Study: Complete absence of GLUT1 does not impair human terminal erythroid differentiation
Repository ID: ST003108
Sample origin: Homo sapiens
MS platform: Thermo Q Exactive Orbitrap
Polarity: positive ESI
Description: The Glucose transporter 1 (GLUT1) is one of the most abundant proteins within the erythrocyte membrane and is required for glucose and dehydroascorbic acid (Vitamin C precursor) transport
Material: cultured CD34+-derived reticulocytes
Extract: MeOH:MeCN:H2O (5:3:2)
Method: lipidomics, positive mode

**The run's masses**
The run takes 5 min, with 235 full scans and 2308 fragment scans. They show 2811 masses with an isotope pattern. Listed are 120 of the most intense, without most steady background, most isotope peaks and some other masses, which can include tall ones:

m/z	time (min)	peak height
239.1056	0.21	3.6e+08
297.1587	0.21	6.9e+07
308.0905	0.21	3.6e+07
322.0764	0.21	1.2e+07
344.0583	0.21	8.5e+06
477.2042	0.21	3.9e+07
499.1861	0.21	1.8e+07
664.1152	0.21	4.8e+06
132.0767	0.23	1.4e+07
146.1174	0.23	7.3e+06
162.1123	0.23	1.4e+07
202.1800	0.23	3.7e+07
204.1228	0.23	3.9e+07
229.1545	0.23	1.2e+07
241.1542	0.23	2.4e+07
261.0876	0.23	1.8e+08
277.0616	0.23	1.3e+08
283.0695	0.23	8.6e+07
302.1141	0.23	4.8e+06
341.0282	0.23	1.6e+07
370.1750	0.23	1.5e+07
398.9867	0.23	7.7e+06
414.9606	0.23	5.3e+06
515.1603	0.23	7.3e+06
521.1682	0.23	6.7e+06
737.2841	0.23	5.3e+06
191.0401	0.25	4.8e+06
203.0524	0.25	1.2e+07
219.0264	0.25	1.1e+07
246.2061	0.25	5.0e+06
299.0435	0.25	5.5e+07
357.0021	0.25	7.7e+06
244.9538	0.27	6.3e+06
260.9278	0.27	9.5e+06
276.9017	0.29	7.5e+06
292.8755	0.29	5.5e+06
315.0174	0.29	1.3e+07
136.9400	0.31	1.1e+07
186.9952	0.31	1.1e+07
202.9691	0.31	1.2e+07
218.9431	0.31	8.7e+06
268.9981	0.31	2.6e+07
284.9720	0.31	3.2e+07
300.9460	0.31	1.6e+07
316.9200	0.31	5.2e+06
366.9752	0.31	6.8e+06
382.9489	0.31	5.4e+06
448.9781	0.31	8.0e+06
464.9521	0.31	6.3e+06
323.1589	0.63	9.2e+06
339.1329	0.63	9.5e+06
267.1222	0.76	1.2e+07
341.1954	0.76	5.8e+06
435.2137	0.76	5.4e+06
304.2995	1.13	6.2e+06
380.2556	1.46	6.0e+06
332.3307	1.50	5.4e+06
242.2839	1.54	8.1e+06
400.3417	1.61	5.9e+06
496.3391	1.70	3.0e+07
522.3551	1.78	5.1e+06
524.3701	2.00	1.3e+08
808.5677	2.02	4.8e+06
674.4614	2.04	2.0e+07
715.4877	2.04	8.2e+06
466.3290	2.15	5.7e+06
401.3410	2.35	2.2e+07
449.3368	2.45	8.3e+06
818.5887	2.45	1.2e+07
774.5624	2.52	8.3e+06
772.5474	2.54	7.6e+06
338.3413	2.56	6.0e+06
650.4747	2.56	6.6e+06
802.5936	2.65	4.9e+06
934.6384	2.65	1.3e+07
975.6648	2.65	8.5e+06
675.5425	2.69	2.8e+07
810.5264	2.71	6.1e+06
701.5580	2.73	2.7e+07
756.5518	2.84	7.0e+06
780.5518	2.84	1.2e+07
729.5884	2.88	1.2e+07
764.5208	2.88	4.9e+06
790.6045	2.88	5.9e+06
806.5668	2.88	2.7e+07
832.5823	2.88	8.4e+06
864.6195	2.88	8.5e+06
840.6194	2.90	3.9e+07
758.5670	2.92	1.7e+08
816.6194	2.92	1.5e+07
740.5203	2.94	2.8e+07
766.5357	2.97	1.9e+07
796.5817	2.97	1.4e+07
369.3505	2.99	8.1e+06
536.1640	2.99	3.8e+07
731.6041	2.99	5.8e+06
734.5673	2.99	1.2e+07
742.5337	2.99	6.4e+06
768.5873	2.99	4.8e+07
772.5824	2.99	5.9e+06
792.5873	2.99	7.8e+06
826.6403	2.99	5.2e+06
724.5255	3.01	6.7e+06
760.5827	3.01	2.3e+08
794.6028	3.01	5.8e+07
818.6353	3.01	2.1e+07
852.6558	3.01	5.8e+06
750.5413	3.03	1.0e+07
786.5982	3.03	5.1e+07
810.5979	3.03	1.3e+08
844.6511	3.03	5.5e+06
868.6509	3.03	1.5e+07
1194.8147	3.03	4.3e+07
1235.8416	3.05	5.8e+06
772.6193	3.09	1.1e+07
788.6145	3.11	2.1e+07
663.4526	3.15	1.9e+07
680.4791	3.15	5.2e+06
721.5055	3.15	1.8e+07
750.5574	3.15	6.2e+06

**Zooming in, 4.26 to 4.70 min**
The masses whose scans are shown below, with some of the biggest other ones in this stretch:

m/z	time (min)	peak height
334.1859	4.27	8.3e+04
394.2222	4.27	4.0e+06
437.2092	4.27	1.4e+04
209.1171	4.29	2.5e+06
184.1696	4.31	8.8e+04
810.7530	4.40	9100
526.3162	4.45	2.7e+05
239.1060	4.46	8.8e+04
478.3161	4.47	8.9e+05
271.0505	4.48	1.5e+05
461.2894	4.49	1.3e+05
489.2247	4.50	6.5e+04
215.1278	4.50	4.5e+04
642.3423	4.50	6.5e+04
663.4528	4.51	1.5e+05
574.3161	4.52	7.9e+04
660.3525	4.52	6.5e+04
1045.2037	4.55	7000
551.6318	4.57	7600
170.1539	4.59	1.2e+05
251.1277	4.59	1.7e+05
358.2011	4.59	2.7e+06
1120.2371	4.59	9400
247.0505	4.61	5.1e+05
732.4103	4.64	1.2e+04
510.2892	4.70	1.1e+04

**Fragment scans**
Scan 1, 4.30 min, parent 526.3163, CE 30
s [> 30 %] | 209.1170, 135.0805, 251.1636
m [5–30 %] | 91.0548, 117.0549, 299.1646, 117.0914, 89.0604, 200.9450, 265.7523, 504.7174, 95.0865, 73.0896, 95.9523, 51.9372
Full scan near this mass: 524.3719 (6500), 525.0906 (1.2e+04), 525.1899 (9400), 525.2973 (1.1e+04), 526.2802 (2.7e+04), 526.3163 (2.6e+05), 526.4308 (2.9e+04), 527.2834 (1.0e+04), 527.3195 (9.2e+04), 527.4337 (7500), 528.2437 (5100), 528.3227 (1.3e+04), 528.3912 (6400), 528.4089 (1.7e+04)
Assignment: C31H44NO6+; most likely C31H40O6 as [M+NH4]+. No structure assigned. (p = 0.91). Likely class: Benzene and substituted derivatives.
Peak formulas, by exact mass: 91.0548: C7H7+; 95.0865: C7H11+; 117.0549: C5H9O3+; 117.0914: C6H13O2+; 135.0805: C9H11O+; 209.1170: C12H17O3+; 299.1646: C19H23O3+
Possible structures for C31H40O6 [M+NH4]+ (probability): 21% CC(C)OCC(O)COc1ccc(C(C)(C)c2ccc(OCC(O)COCc3ccccc3)cc2)cc1 (in silico); 79% not listed

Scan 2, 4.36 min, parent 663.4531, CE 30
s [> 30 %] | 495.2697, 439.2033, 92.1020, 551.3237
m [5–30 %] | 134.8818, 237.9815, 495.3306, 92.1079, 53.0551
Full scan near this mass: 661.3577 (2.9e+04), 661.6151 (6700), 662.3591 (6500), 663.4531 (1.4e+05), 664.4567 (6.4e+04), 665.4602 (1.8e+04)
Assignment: [M+H]+ of C42H63O4P; best candidate, uncertain: Tris(2,4-di-tert-butylphenyl)phosphate, CC(C)(C)c1ccc(OP(=O)(Oc2ccc(C(C)(C)C)cc2C(C)(C)C)Oc2ccc(C(C)(C)C)cc2C(C)(C)C)c(C(C)(C)C)c1.

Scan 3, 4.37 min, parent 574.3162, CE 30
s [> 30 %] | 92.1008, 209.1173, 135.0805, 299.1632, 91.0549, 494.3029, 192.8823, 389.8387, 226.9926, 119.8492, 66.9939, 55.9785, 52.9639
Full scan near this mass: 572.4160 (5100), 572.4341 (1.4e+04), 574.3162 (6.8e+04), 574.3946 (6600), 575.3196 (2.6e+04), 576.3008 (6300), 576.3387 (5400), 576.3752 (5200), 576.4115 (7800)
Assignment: Ion formula C35H44NO6+; adduct and structure open. A better scan would help confirm this. Some main peaks are unassigned, so the spectrum may be mixed.

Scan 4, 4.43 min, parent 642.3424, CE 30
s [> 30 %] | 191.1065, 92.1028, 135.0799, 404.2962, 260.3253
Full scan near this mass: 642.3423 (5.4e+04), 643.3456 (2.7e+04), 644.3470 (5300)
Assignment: Ion formula probably C39H48NO7+. (p = 0.81).
Peak formulas, by exact mass: 135.0799: C9H11O+; 191.1065: C12H15O2+; 404.2962: C28H38NO+

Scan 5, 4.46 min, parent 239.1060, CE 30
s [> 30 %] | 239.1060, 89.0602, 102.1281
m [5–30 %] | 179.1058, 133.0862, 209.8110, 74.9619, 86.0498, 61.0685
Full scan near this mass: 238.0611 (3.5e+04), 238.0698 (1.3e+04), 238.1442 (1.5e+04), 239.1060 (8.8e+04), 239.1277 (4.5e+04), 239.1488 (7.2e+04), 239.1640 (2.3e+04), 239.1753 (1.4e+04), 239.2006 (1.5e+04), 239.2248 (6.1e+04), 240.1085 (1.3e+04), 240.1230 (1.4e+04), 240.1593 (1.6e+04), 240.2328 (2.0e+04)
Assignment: Unassigned. The spectrum may be mixed.

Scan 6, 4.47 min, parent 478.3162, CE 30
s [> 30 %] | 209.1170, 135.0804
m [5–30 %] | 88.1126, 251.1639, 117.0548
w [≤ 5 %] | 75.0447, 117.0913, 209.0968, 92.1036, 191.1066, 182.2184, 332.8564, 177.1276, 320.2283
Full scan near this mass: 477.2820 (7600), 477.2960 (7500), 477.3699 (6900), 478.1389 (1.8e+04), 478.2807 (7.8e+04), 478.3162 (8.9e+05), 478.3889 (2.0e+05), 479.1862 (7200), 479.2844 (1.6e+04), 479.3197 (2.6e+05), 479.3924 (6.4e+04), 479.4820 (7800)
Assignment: Ion formula probably C27H44NO6+. (p = 0.81). Likely class: Benzene and substituted derivatives.
Peak formulas, by exact mass: 75.0447: C3H7O2+; 117.0548: C5H9O3+; 117.0913: C6H13O2+; 135.0804: C9H11O+; 209.1170: C12H17O3+

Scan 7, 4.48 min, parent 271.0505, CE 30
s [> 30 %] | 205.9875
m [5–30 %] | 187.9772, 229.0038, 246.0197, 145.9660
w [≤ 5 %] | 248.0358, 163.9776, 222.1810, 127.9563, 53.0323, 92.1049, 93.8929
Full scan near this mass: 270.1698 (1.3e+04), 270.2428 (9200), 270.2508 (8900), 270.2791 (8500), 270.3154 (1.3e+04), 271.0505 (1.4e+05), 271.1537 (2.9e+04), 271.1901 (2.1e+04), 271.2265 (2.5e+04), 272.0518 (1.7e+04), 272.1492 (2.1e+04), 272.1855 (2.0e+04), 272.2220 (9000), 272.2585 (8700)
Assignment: Reads as inorganic or metal-containing ion. (p = 0.80)

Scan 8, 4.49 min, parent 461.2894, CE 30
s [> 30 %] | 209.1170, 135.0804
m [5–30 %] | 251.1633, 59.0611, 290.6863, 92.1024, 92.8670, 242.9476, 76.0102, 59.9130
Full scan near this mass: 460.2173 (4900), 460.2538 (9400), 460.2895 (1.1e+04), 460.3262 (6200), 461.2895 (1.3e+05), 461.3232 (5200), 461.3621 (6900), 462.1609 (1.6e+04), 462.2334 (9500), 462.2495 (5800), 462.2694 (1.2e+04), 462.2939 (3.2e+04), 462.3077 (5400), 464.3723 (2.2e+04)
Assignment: Ion formula probably C27H41O6+. Another ion of the same compound would help confirm this. (p = 0.77).
Peak formulas, by exact mass: 135.0804: C9H11O+; 209.1170: C12H17O3+

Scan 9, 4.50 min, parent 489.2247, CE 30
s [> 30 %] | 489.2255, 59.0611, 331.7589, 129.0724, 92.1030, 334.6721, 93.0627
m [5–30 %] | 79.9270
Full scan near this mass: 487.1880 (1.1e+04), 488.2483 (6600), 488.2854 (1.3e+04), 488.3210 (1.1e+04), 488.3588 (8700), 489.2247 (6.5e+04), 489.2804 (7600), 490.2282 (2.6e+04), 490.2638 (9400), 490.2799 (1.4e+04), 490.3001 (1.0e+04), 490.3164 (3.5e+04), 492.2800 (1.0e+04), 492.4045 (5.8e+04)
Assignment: Ion formula C28H34NaO6+; adduct and structure open. Another ion of the same compound would help confirm this. Some main peaks are unassigned, so the spectrum may be mixed.

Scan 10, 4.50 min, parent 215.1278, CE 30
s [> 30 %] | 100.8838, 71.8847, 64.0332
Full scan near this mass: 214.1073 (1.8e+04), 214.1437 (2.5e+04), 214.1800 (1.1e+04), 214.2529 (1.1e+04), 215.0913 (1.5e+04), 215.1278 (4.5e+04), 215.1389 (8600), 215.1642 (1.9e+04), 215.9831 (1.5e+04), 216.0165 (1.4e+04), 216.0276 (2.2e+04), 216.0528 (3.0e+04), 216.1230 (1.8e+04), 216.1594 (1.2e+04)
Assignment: Ion formula C11H19O4+; adduct and structure open. A better scan would help confirm this. Some main peaks are unassigned, so the spectrum may be mixed. The spectrum may be mixed.

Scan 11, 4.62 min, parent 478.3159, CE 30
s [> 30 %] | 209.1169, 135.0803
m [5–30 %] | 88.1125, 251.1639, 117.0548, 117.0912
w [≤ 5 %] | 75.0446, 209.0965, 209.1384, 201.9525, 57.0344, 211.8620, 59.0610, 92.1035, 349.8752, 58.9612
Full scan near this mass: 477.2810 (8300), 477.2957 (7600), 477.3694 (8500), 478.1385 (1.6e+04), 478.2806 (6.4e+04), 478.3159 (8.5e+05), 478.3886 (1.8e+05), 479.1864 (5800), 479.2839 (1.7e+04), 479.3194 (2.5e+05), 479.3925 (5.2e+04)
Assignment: Ion formula probably C27H44NO6+. (p = 0.81). Likely class: Benzene and substituted derivatives.
Peak formulas, by exact mass: 117.0548: C5H9O3+; 117.0912: C6H13O2+; 135.0803: C9H11O+; 209.1169: C12H17O3+

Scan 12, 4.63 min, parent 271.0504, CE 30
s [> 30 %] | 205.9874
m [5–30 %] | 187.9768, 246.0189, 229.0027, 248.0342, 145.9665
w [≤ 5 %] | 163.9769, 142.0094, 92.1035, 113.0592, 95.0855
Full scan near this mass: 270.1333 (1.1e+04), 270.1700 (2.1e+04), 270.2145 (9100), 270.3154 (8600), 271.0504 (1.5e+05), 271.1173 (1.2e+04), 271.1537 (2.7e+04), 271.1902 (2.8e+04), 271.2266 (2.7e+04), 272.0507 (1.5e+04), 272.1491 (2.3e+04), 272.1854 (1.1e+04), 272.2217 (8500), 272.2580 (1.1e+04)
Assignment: Reads as inorganic or metal-containing ion. (p = 0.80)

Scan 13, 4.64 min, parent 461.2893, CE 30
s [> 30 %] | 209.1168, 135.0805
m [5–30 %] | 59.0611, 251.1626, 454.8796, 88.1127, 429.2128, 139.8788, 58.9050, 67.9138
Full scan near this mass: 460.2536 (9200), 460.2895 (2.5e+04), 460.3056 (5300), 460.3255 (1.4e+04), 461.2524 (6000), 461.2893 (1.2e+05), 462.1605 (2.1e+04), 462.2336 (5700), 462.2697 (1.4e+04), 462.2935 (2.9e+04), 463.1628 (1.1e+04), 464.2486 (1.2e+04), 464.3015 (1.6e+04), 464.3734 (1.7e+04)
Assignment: Ion formula probably C27H41O6+. Another ion of the same compound would help confirm this.

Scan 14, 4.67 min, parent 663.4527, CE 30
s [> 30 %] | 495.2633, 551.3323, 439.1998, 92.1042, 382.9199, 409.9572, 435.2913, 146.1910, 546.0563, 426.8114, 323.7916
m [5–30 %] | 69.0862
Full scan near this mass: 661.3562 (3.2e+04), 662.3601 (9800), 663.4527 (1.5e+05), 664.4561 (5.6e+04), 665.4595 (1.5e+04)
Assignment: Ion formula C42H64O4P+; adduct and structure open. Some main peaks are unassigned, so the spectrum may be mixed.

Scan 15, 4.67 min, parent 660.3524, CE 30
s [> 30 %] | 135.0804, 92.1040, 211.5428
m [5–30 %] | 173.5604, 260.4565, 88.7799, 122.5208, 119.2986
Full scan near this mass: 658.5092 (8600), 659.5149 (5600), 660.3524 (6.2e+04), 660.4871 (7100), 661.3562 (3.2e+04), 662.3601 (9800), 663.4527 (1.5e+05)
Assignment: Ion formula probably C39H50NO8+. Another ion of the same compound would help confirm this. Some main peaks are unassigned, so the spectrum may be mixed.

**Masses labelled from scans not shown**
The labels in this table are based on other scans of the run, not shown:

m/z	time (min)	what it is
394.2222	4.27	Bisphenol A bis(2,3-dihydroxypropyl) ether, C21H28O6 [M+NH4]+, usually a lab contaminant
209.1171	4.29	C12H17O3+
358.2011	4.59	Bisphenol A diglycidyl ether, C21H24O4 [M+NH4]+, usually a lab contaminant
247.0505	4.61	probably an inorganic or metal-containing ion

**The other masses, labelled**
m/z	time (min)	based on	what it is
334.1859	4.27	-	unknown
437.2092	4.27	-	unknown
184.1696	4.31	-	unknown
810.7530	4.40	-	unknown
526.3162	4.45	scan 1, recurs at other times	probably C31H40O6 [M+NH4]+ (perhaps background, or a peak's tail)
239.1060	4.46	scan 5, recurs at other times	unknown (perhaps background, or a peak's tail)
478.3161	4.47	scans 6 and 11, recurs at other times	tentatively C27H44NO6+ (perhaps background, or a peak's tail)
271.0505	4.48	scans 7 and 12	probably an inorganic or metal-containing ion
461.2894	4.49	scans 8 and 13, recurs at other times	tentatively C27H41O6+ (perhaps background, or a peak's tail)
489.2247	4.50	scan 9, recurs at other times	probably C28H34NaO6+ (the spectrum may be mixed) (perhaps background, or a peak's tail)
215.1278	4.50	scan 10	probably C11H19O4+ (the spectrum may be mixed)
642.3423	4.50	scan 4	tentatively C39H48NO7+
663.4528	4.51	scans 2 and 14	tentatively Tris(2,4-di-tert-butylphenyl)phosphate, C42H63O4P [M+H]+, usually a lab contaminant
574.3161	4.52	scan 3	probably C35H44NO6+ (the spectrum may be mixed)
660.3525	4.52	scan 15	tentatively C39H50NO8+ (the spectrum may be mixed)
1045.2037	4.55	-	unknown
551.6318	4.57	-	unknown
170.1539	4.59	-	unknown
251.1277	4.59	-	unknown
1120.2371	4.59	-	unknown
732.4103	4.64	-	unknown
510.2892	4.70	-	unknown